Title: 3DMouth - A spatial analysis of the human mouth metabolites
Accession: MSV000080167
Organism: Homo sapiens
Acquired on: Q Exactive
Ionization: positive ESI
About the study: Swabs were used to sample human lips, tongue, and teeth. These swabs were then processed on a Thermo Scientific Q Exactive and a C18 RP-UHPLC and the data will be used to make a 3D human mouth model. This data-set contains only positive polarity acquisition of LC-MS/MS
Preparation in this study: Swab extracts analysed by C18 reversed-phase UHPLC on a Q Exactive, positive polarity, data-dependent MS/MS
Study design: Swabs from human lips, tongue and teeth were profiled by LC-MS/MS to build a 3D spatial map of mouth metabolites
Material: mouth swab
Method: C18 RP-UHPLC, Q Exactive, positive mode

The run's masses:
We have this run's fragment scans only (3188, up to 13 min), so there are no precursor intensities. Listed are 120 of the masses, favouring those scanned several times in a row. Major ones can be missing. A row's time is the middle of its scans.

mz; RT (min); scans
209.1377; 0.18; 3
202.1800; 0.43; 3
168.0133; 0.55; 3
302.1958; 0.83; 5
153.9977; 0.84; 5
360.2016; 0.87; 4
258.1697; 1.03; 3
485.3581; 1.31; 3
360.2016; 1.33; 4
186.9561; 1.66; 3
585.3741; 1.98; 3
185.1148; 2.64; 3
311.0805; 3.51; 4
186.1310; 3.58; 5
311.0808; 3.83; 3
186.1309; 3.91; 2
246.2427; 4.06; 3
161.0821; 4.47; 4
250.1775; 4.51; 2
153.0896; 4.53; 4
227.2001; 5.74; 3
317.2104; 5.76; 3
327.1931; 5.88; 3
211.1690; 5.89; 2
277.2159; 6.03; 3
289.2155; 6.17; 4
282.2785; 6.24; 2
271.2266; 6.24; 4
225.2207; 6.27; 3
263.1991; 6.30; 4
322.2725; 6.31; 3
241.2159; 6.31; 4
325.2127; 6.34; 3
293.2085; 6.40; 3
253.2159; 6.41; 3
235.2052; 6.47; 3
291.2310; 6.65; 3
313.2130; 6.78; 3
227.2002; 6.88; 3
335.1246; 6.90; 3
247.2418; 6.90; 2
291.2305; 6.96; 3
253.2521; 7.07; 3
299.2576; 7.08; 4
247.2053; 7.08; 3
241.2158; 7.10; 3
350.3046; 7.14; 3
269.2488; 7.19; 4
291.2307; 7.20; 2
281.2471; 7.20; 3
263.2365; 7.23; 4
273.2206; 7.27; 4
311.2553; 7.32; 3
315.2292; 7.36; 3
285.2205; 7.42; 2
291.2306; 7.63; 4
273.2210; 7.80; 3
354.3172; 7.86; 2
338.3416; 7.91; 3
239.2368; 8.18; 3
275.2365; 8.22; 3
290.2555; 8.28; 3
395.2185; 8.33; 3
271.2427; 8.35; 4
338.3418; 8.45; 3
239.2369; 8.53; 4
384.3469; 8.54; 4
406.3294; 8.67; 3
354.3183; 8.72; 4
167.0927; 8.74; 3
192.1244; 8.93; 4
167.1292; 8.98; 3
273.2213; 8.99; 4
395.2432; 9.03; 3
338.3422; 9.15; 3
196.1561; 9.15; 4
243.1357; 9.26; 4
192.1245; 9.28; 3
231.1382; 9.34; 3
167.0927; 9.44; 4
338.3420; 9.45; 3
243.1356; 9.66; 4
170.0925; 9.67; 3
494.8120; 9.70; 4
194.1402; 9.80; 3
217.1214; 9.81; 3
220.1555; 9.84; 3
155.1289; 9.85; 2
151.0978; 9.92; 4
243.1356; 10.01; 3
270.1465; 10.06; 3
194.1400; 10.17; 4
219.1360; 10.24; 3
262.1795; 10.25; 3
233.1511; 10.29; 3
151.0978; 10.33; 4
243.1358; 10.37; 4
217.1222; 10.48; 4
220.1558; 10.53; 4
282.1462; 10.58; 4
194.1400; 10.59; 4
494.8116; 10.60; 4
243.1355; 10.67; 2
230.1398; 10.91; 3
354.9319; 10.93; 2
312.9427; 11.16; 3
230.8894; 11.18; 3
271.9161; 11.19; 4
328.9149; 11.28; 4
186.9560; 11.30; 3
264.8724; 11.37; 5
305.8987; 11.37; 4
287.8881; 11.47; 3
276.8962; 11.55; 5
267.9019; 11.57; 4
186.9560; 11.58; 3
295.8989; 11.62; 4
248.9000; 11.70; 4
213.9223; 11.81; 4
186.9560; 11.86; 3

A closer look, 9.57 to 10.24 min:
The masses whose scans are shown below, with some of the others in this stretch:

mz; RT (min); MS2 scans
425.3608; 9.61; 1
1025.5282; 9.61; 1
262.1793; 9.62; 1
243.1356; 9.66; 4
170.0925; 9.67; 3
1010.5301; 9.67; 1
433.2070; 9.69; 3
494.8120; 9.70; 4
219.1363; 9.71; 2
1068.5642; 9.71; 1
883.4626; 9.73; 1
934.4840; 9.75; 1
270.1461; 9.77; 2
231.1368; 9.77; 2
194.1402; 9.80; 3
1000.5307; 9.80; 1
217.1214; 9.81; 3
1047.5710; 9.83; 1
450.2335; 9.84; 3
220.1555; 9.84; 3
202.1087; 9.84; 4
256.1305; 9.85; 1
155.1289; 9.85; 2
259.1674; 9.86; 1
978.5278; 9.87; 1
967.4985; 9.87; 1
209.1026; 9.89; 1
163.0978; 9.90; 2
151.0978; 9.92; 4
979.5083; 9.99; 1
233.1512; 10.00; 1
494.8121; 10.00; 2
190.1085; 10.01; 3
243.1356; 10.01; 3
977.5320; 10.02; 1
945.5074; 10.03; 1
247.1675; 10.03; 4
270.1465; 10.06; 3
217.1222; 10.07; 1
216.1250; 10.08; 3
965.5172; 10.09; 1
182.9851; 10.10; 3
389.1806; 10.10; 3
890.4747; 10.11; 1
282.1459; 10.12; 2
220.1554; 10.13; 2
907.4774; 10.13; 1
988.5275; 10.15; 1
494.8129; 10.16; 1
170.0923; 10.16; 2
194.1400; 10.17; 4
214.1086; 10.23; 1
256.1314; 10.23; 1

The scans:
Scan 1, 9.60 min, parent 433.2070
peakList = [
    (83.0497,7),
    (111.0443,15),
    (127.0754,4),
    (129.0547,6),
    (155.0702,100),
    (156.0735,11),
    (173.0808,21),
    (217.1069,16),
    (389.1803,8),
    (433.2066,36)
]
[M+H]+ of C20H32O10; best candidate, uncertain: 1,4,7,14,17,20-hexaoxacyclohexacosane-8,13,21,26-tetrone, O=C1CCCCC(=O)OCCOCCOC(=O)CCCCC(=O)OCCOCCO1.
Ranked candidates for C20H32O10 [M+H]+:
- 1,4,7,14,17,20-hexaoxacyclohexacosane-8,13,21,26-tetrone, O=C1CCCCC(=O)OCCOCCOC(=O)CCCCC(=O)OCCOCCO1, p=0.67
- something else, p=0.33
Fragment ions:
- 83.0497 C5H7O+
- 111.0443 C6H7O2+
- 127.0754 C7H11O2+
- 129.0547 C6H9O3+
- 155.0702 C8H11O3+
- 173.0808 C8H13O4+
- 217.1069 C10H17O5+
- 389.1803 C18H29O9+ (loss of C2H4O)
- 433.2066 C20H33O10+ (precursor)

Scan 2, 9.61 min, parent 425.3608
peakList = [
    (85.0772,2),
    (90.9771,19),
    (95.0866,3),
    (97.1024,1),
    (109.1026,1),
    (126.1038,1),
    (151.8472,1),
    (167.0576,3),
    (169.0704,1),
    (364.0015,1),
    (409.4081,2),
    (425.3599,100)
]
Small ions: 109.1026 C8H13+, 97.1024 C7H13+, 95.0866 C7H11+, 85.0772 C4H9N2+. No confident formula. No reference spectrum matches.

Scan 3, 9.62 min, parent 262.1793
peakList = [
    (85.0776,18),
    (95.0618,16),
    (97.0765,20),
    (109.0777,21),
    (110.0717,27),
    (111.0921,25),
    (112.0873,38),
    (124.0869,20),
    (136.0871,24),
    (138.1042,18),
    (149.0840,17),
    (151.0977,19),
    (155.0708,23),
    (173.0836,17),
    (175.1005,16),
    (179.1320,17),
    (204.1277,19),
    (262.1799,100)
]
Tentative composition C16H24NO2+. This spectrum alone may not be enough to confirm it.

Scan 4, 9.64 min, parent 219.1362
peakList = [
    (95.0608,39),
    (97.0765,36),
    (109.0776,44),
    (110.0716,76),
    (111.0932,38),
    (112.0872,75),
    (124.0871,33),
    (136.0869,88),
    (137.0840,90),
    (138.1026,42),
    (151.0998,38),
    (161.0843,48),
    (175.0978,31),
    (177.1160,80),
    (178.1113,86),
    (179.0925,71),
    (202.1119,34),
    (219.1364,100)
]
Possibly a dimer of the ion at 110.0716. Mass differences fit NH3 to 202.1119. Small ions: 138.1026 C7H12N3+, 136.0869 C7H10N3+, 124.0871 C6H10N3+, 97.0765 C5H9N2+. No confident formula. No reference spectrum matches.

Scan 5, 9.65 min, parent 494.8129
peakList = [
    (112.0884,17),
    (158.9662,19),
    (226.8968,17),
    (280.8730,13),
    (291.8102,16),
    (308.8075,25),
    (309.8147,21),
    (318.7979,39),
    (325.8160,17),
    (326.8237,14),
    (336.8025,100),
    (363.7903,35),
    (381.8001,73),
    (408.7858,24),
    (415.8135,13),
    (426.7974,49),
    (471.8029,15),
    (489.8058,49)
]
Reads as inorganic or metal-containing ion.

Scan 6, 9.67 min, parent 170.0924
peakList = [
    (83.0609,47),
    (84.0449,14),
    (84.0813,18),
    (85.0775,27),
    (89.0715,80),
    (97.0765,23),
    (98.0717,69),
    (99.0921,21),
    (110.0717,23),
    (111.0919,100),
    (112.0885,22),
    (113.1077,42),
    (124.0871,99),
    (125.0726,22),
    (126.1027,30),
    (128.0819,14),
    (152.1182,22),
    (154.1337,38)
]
C7H12N3O2+; most likely C7H11N3O2 as [M+H]+. No structure assigned.
Fragment ions:
- 83.0609 C4H7N2+ (loss of C3H5NO2)
- 84.0449 C4H6NO+ (loss of C3H6N2O)
- 84.0813 C5H10N+ (loss of C2H2N2O2)
- 85.0775 C4H9N2+ (loss of C3H3NO2)
- 89.0715 C3H9N2O+ (loss of C4H3NO)
- 97.0765 C5H9N2+ (loss of C2H3NO2)
- 98.0717 C4H8N3+ (loss of C3H4O2)
- 99.0921 C5H11N2+ (loss of C2HNO2)
- 110.0717 C5H8N3+ (loss of C2H4O2)
- 111.0919 C6H11N2+ (loss of CHNO2)
- 124.0871 C6H10N3+ (loss of CH2O2)
- 126.1027 C6H12N3+ (loss of CO2)
- 128.0819 C5H10N3O+ (loss of C2H2O)

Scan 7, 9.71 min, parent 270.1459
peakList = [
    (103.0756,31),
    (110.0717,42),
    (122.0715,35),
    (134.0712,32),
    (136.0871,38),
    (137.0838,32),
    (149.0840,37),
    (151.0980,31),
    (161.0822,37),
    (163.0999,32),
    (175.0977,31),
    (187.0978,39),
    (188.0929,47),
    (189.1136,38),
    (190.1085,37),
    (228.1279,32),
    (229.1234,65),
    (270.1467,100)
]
Small ions: 136.0871 C7H10N3+, 134.0712 C7H8N3+. No confident formula. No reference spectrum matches.

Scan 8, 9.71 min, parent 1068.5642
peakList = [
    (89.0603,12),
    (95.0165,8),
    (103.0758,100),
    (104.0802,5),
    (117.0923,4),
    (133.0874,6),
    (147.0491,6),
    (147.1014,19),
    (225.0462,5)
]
Small ions: 133.0874 C6H13O3+, 89.0603 C4H9O2+. No confident formula. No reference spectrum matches.

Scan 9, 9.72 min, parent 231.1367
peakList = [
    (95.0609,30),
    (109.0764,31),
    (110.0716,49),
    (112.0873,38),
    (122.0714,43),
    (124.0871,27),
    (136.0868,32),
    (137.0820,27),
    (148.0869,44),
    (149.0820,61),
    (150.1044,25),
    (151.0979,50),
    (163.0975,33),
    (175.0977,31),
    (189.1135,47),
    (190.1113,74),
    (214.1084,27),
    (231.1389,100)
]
Small ions: 148.0869 C8H10N3+, 136.0868 C7H10N3+, 124.0871 C6H10N3+, 122.0714 C6H8N3+, 109.0764 C6H9N2+, 95.0609 C5H7N2+. No confident formula. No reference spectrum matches.

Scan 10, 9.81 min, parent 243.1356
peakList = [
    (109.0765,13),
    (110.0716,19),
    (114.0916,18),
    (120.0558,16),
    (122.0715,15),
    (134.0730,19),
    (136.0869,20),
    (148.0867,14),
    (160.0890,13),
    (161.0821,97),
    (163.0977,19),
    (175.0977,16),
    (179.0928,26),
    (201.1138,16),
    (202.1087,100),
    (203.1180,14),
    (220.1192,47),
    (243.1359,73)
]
Ion formula C12H15N6+; adduct and structure open. This ion alone may not settle the call.
Fragment ions:
- 109.0765 C6H9N2+
- 110.0716 C5H8N3+
- 120.0558 C6H6N3+
- 122.0715 C6H8N3+
- 136.0869 C7H10N3+
- 148.0867 C8H10N3+ (loss of C4H5N3)
- 161.0821 C8H9N4+ (loss of C4H6N2)
- 163.0977 C8H11N4+ (loss of C4H4N2)
- 175.0977 C9H11N4+ (loss of C3H4N2)
- 201.1138 C11H13N4+ (loss of CH2N2)
- 202.1087 C10H12N5+ (loss of C2H3N)
- 203.1180 C10H13N5+•
- 243.1359 C12H15N6+ (precursor)

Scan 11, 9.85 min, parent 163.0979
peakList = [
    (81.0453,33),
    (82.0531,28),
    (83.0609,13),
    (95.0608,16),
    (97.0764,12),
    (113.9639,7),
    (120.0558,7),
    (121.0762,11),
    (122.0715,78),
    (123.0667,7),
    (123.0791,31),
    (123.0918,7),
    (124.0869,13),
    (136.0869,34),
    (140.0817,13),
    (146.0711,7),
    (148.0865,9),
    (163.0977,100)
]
Ion formula C8H11N4+; adduct and structure open.
Fragment ions:
- 81.0453 C4H5N2+ (loss of C4H6N2)
- 83.0609 C4H7N2+ (loss of C4H4N2)
- 95.0608 C5H7N2+ (loss of C3H4N2)
- 97.0764 C5H9N2+ (loss of C3H2N2)
- 120.0558 C6H6N3+ (loss of C2H5N)
- 121.0762 C7H9N2+ (loss of CH2N2)
- 122.0715 C6H8N3+ (loss of C2H3N)
- 123.0667 C5H7N4+ (loss of C3H4)
- 123.0791 C6H9N3+•
- 123.0918 C7H11N2+ (loss of CN2)
- 124.0869 C6H10N3+ (loss of C2HN)
- 136.0869 C7H10N3+ (loss of HCN)
- 146.0711 C8H8N3+ (loss of NH3)
- 163.0977 C8H11N4+ (precursor)

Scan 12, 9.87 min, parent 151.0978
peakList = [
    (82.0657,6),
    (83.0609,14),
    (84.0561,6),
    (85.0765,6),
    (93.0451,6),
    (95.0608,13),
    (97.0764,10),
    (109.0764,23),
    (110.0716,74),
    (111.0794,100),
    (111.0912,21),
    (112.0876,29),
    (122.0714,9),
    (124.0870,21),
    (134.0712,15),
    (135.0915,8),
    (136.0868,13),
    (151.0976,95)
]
Ion formula C7H11N4+; adduct and structure open.
Fragment ions:
- 82.0657 C5H8N+ (loss of C2H3N3)
- 83.0609 C4H7N2+ (loss of C3H4N2)
- 84.0561 C3H6N3+ (loss of C4H5N)
- 85.0765 C4H9N2+ (loss of C3H2N2)
- 93.0451 C5H5N2+ (loss of C2H6N2)
- 95.0608 C5H7N2+ (loss of C2H4N2)
- 97.0764 C5H9N2+ (loss of C2H2N2)
- 109.0764 C6H9N2+ (loss of CH2N2)
- 110.0716 C5H8N3+ (loss of C2H3N)
- 111.0912 C6H11N2+ (loss of CN2)
- 112.0876 C5H10N3+ (loss of C2HN)
- 122.0714 C6H8N3+ (loss of CH3N)
- 124.0870 C6H10N3+ (loss of HCN)
- 134.0712 C7H8N3+ (loss of NH3)
- 151.0976 C7H11N4+ (precursor)

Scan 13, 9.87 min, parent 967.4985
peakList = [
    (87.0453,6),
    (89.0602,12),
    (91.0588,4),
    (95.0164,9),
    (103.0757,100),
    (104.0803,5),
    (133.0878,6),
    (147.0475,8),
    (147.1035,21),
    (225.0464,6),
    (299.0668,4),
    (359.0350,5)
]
Small ions: 89.0602 C4H9O2+, 87.0453 C4H7O2+. No confident formula. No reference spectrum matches.

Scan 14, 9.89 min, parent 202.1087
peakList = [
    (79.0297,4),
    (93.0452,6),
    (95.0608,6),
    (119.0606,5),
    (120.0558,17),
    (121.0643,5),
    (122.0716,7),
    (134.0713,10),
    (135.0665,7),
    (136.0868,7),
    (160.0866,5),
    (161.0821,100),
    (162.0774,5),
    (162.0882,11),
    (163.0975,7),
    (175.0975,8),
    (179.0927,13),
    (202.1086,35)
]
Ion formula C10H12N5+; adduct and structure open.
Fragment ions:
- 79.0297 C4H3N2+
- 93.0452 C5H5N2+
- 95.0608 C5H7N2+
- 119.0606 C7H7N2+ (loss of C3H5N3)
- 120.0558 C6H6N3+ (loss of C4H6N2)
- 122.0716 C6H8N3+ (loss of C4H4N2)
- 134.0713 C7H8N3+ (loss of C3H4N2)
- 135.0665 C6H7N4+ (loss of C4H5N)
- 136.0868 C7H10N3+ (loss of C3H2N2)
- 160.0866 C9H10N3+ (loss of CH2N2)
- 161.0821 C8H9N4+ (loss of C2H3N)
- 162.0774 C7H8N5+ (loss of C3H4)
- 163.0975 C8H11N4+ (loss of C2HN)
- 175.0975 C9H11N4+ (loss of HCN)
- 202.1086 C10H12N5+ (precursor)

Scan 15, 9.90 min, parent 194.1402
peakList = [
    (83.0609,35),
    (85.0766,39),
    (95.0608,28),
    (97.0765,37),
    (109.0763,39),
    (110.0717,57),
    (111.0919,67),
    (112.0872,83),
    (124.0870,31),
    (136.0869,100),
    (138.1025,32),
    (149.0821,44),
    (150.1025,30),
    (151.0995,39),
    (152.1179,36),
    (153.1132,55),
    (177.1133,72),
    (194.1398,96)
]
Ion formula C9H16N5+; adduct and structure open.
Fragment ions:
- 83.0609 C4H7N2+
- 85.0766 C4H9N2+
- 95.0608 C5H7N2+ (loss of C4H9N3)
- 97.0765 C5H9N2+ (loss of C4H7N3)
- 109.0763 C6H9N2+ (loss of C3H7N3)
- 110.0717 C5H8N3+ (loss of C4H8N2)
- 111.0919 C6H11N2+ (loss of C3H5N3)
- 112.0872 C5H10N3+ (loss of C4H6N2)
- 124.0870 C6H10N3+ (loss of C3H6N2)
- 136.0869 C7H10N3+ (loss of C2H6N2)
- 138.1025 C7H12N3+ (loss of C2H4N2)
- 149.0821 C7H9N4+ (loss of C2H7N)
- 150.1025 C8H12N3+ (loss of CH4N2)
- 151.0995 C7H11N4+ (loss of C2H5N)
- 152.1179 C8H14N3+ (loss of CH2N2)
- 153.1132 C7H13N4+ (loss of C2H3N)
- 194.1398 C9H16N5+ (precursor)

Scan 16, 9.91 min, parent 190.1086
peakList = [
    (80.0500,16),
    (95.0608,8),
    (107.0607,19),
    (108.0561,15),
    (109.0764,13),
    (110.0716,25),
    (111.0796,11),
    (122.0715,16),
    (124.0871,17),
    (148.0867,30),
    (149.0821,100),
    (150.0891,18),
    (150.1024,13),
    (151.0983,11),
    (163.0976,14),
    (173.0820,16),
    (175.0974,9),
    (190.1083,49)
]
Ion formula C9H12N5+; adduct and structure open.
Fragment ions:
- 80.0500 C5H6N+
- 95.0608 C5H7N2+ (loss of C4H5N3)
- 107.0607 C6H7N2+ (loss of C3H5N3)
- 108.0561 C5H6N3+ (loss of C4H6N2)
- 109.0764 C6H9N2+ (loss of C3H3N3)
- 110.0716 C5H8N3+ (loss of C4H4N2)
- 122.0715 C6H8N3+ (loss of C3H4N2)
- 124.0871 C6H10N3+ (loss of C3H2N2)
- 148.0867 C8H10N3+ (loss of CH2N2)
- 149.0821 C7H9N4+ (loss of C2H3N)
- 150.1024 C8H12N3+ (loss of CN2)
- 151.0983 C7H11N4+ (loss of C2HN)
- 163.0976 C8H11N4+ (loss of HCN)
- 173.0820 C9H9N4+ (loss of NH3)
- 190.1083 C9H12N5+ (precursor)

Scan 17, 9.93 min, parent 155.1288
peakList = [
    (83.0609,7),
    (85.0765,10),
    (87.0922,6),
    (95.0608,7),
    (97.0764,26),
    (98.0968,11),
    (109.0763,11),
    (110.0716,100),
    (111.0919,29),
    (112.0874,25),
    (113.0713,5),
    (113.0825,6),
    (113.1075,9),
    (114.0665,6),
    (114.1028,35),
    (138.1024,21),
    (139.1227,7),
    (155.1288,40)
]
Ion formula C7H15N4+; adduct and structure open.
Fragment ions:
- 83.0609 C4H7N2+ (loss of C3H8N2)
- 85.0765 C4H9N2+ (loss of C3H6N2)
- 87.0922 C4H11N2+ (loss of C3H4N2)
- 95.0608 C5H7N2+ (loss of C2H8N2)
- 97.0764 C5H9N2+ (loss of C2H6N2)
- 98.0968 C6H12N+ (loss of CH3N3)
- 109.0763 C6H9N2+ (loss of CH6N2)
- 110.0716 C5H8N3+ (loss of C2H7N)
- 111.0919 C6H11N2+ (loss of CH4N2)
- 112.0874 C5H10N3+ (loss of C2H5N)
- 113.0825 C4H9N4+ (loss of C3H6)
- 113.1075 C6H13N2+ (loss of CH2N2)
- 114.1028 C5H12N3+ (loss of C2H3N)
- 138.1024 C7H12N3+ (loss of NH3)
- 155.1288 C7H15N4+ (precursor)

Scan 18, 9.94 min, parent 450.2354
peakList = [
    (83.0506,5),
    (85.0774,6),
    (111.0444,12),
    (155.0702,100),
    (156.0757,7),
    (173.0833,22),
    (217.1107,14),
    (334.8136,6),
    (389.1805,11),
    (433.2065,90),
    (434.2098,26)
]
Ion formula C20H36NO10+; adduct and structure open. Class: Carboxylic acids and derivatives.
Fragment ions:
- 83.0506 C5H7O+
- 111.0444 C6H7O2+
- 155.0702 C8H11O3+
- 173.0833 C11H11NO+•
- 217.1107 C13H15NO2+•
- 389.1805 C18H29O9+ (loss of C2H7NO)
- 433.2065 C20H33O10+ (loss of NH3)

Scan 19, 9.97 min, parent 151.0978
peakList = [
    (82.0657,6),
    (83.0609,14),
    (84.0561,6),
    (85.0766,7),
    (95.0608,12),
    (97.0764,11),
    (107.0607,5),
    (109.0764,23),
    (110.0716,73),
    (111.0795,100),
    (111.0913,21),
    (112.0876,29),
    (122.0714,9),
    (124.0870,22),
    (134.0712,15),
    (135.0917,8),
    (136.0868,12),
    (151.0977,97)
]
Ion formula C7H11N4+; adduct and structure open. Possibly formed in the source.
Fragment ions:
- 82.0657 C5H8N+ (loss of C2H3N3)
- 83.0609 C4H7N2+ (loss of C3H4N2)
- 84.0561 C3H6N3+ (loss of C4H5N)
- 85.0766 C4H9N2+ (loss of C3H2N2)
- 95.0608 C5H7N2+ (loss of C2H4N2)
- 97.0764 C5H9N2+ (loss of C2H2N2)
- 107.0607 C6H7N2+ (loss of CH4N2)
- 109.0764 C6H9N2+ (loss of CH2N2)
- 110.0716 C5H8N3+ (loss of C2H3N)
- 111.0913 C6H11N2+ (loss of CN2)
- 112.0876 C5H10N3+ (loss of C2HN)
- 122.0714 C6H8N3+ (loss of CH3N)
- 124.0870 C6H10N3+ (loss of HCN)
- 134.0712 C7H8N3+ (loss of NH3)
- 151.0977 C7H11N4+ (precursor)

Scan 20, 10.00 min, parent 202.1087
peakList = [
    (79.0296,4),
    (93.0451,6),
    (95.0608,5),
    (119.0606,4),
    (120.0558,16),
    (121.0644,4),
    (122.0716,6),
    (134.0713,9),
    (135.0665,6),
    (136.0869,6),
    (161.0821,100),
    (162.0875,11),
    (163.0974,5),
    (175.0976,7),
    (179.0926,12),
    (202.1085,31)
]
Ion formula C10H12N5+; adduct and structure open.
Fragment ions:
- 79.0296 C4H3N2+
- 93.0451 C5H5N2+
- 95.0608 C5H7N2+
- 119.0606 C7H7N2+ (loss of C3H5N3)
- 120.0558 C6H6N3+ (loss of C4H6N2)
- 122.0716 C6H8N3+ (loss of C4H4N2)
- 134.0713 C7H8N3+ (loss of C3H4N2)
- 135.0665 C6H7N4+ (loss of C4H5N)
- 136.0869 C7H10N3+ (loss of C3H2N2)
- 161.0821 C8H9N4+ (loss of C2H3N)
- 163.0974 C8H11N4+ (loss of C2HN)
- 175.0976 C9H11N4+ (loss of HCN)
- 202.1085 C10H12N5+ (precursor)

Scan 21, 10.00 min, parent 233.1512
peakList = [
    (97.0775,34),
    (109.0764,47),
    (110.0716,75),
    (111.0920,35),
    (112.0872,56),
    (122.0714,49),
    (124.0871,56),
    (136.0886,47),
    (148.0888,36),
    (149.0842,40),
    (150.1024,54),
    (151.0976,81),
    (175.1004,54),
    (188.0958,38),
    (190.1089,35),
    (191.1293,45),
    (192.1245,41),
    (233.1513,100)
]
Ion formula C11H17N6+; adduct and structure open. This ion alone may not settle the call.
Fragment ions:
- 97.0775 C5H9N2+
- 109.0764 C6H9N2+
- 110.0716 C5H8N3+
- 111.0920 C6H11N2+
- 112.0872 C5H10N3+
- 122.0714 C6H8N3+
- 124.0871 C6H10N3+
- 150.1024 C8H12N3+ (loss of C3H5N3)
- 151.0976 C7H11N4+ (loss of C4H6N2)
- 190.1089 C9H12N5+ (loss of C2H5N)
- 191.1293 C10H15N4+ (loss of CH2N2)
- 192.1245 C9H14N5+ (loss of C2H3N)
- 233.1513 C11H17N6+ (precursor)

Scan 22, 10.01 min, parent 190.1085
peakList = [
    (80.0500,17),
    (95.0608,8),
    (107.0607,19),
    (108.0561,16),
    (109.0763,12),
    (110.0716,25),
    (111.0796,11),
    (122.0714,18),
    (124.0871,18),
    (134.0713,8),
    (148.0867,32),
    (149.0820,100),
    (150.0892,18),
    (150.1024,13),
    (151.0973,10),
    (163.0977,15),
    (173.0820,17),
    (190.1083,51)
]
Ion formula C9H12N5+; adduct and structure open.
Fragment ions:
- 80.0500 C5H6N+
- 95.0608 C5H7N2+ (loss of C4H5N3)
- 107.0607 C6H7N2+ (loss of C3H5N3)
- 108.0561 C5H6N3+ (loss of C4H6N2)
- 109.0763 C6H9N2+ (loss of C3H3N3)
- 110.0716 C5H8N3+ (loss of C4H4N2)
- 122.0714 C6H8N3+ (loss of C3H4N2)
- 124.0871 C6H10N3+ (loss of C3H2N2)
- 134.0713 C7H8N3+ (loss of C2H4N2)
- 148.0867 C8H10N3+ (loss of CH2N2)
- 149.0820 C7H9N4+ (loss of C2H3N)
- 150.1024 C8H12N3+ (loss of CN2)
- 163.0977 C8H11N4+ (loss of HCN)
- 173.0820 C9H9N4+ (loss of NH3)
- 190.1083 C9H12N5+ (precursor)

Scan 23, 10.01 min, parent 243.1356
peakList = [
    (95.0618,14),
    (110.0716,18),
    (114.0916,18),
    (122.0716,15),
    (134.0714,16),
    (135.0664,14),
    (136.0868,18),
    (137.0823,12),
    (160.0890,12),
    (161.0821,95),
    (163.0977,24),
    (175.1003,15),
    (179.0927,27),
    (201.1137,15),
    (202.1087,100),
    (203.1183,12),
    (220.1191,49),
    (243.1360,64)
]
Ion formula C12H15N6+; adduct and structure open. This ion alone may not settle the call.
Fragment ions:
- 95.0618 C5H7N2+
- 110.0716 C5H8N3+
- 122.0716 C6H8N3+
- 134.0714 C7H8N3+
- 135.0664 C6H7N4+
- 136.0868 C7H10N3+
- 137.0823 C6H9N4+
- 161.0821 C8H9N4+ (loss of C4H6N2)
- 163.0977 C8H11N4+ (loss of C4H4N2)
- 201.1137 C11H13N4+ (loss of CH2N2)
- 202.1087 C10H12N5+ (loss of C2H3N)
- 203.1183 C10H13N5+•
- 243.1360 C12H15N6+ (precursor)

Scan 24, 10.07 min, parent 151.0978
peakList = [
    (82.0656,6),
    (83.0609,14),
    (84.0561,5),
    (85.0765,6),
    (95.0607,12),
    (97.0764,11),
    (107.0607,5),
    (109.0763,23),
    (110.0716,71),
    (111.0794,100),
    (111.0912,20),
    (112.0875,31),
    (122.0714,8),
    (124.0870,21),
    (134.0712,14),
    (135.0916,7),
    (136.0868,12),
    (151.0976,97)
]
Ion formula C7H11N4+; adduct and structure open.
Fragment ions:
- 82.0656 C5H8N+ (loss of C2H3N3)
- 83.0609 C4H7N2+ (loss of C3H4N2)
- 84.0561 C3H6N3+ (loss of C4H5N)
- 85.0765 C4H9N2+ (loss of C3H2N2)
- 95.0607 C5H7N2+ (loss of C2H4N2)
- 97.0764 C5H9N2+ (loss of C2H2N2)
- 107.0607 C6H7N2+ (loss of CH4N2)
- 109.0763 C6H9N2+ (loss of CH2N2)
- 110.0716 C5H8N3+ (loss of C2H3N)
- 111.0912 C6H11N2+ (loss of CN2)
- 112.0875 C5H10N3+ (loss of C2HN)
- 122.0714 C6H8N3+ (loss of CH3N)
- 124.0870 C6H10N3+ (loss of HCN)
- 134.0712 C7H8N3+ (loss of NH3)
- 151.0976 C7H11N4+ (precursor)

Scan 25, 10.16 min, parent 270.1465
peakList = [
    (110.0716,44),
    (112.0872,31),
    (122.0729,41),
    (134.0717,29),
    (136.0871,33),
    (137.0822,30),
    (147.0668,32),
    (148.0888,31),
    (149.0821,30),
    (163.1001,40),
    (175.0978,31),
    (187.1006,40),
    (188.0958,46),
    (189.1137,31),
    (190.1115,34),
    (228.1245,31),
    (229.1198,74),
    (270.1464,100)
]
Small ions: 136.0871 C7H10N3+. No confident formula. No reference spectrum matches.

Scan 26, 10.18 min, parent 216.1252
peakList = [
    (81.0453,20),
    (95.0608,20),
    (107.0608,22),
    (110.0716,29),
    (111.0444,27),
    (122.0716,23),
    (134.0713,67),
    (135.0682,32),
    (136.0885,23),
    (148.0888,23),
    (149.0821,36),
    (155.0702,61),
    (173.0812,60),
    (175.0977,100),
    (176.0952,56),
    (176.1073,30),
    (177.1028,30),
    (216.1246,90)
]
Tentative composition C11H14N5+. This spectrum alone may not be enough to confirm it.
Fragment ions:
- 81.0453 C4H5N2+
- 95.0608 C5H7N2+
- 107.0608 C6H7N2+
- 110.0716 C5H8N3+
- 122.0716 C6H8N3+ (loss of C5H6N2)
- 134.0713 C7H8N3+ (loss of C4H6N2)
- 136.0885 C7H10N3+ (loss of C4H4N2)
- 149.0821 C7H9N4+ (loss of C4H5N)
- 175.0977 C9H11N4+ (loss of C2H3N)
- 176.1073 C9H12N4+•
- 216.1246 C11H14N5+ (precursor)

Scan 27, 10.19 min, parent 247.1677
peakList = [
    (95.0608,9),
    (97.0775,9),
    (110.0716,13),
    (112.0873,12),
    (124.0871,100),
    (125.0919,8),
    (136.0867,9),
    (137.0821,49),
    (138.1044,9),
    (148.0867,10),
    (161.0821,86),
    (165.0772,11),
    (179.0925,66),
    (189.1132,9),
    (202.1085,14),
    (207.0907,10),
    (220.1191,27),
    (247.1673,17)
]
Possibly a dimer of the ion at 124.0871. Small ions: 124.0871 C6H10N3+. No confident formula. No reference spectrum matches.

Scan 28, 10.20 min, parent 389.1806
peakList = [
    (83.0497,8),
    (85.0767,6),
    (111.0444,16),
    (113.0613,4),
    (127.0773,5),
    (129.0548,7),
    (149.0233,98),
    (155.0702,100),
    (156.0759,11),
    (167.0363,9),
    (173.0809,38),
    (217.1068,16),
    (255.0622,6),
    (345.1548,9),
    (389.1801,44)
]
[M+H]+ of C18H28O9; best candidate, uncertain: 1,4,7,14,17-pentaoxacyclotricosane-8,13,18,23-tetrone, O=C1CCCCC(=O)OCCOC(=O)CCCCC(=O)OCCOCCO1.
Ranked candidates for C18H28O9 [M+H]+:
- 1,4,7,14,17-pentaoxacyclotricosane-8,13,18,23-tetrone, O=C1CCCCC(=O)OCCOC(=O)CCCCC(=O)OCCOCCO1, p=0.65
- something else, p=0.35
Fragment ions:
- 83.0497 C5H7O+
- 111.0444 C6H7O2+
- 129.0548 C6H9O3+
- 149.0233 C8H5O3+
- 155.0702 C8H11O3+
- 173.0809 C8H13O4+
- 217.1068 C10H17O5+
- 345.1548 C16H25O8+ (loss of C2H4O)
- 389.1801 C18H29O9+ (precursor)

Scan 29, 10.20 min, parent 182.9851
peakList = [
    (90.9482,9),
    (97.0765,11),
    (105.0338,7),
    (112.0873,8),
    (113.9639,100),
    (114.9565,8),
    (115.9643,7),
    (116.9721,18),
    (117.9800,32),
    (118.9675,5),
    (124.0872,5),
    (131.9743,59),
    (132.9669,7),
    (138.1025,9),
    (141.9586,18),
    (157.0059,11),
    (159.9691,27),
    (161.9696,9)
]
Reads as inorganic or metal-containing ion.

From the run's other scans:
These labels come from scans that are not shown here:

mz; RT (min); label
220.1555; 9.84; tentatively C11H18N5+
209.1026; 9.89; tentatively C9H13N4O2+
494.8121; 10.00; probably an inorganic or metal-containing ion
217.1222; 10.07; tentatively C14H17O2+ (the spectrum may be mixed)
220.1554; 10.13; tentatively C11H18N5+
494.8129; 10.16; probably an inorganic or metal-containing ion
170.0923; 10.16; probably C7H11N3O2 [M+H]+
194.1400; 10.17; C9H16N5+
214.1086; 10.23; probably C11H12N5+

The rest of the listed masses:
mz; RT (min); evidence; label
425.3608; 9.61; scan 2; unassigned
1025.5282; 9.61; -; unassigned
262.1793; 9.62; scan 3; tentatively C16H24NO2+
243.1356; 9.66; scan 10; probably C12H15N6+
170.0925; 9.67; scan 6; probably C7H11N3O2 [M+H]+
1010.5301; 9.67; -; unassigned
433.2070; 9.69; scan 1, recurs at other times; tentatively 1,4,7,14,17,20-hexaoxacyclohexacosane-8,13,21,26-tetrone, C20H32O10 [M+H]+, usually a lab contaminant (perhaps background, or a peak's tail)
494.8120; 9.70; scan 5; probably an inorganic or metal-containing ion
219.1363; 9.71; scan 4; unassigned
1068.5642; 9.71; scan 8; unassigned
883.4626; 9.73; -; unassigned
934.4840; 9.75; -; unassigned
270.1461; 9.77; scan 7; unassigned
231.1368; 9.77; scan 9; unassigned
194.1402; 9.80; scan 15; C9H16N5+
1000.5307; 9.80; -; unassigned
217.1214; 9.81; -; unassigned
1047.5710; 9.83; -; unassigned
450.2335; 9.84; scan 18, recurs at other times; C20H36NO10+ (perhaps background, or a peak's tail)
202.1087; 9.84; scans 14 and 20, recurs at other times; C10H12N5+ (perhaps background, or a peak's tail)
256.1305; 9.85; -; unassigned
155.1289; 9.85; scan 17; C7H15N4+
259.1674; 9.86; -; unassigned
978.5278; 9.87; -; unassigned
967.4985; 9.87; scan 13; unassigned
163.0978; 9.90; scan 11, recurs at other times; C8H11N4+ (perhaps background, or a peak's tail)
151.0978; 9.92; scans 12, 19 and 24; C7H11N4+
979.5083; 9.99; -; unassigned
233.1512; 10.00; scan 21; probably C11H17N6+
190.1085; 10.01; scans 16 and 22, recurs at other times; C9H12N5+ (perhaps background, or a peak's tail)
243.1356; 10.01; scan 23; probably C12H15N6+
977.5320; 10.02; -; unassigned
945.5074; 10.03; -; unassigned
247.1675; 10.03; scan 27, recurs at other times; unassigned (perhaps background, or a peak's tail)
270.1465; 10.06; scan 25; unassigned
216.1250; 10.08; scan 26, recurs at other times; tentatively C11H14N5+ (perhaps background, or a peak's tail)
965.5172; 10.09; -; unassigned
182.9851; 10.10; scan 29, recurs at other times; probably an inorganic or metal-containing ion (perhaps background, or a peak's tail)
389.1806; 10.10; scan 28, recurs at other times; tentatively 1,4,7,14,17-pentaoxacyclotricosane-8,13,18,23-tetrone, C18H28O9 [M+H]+, usually a lab contaminant (perhaps background, or a peak's tail)
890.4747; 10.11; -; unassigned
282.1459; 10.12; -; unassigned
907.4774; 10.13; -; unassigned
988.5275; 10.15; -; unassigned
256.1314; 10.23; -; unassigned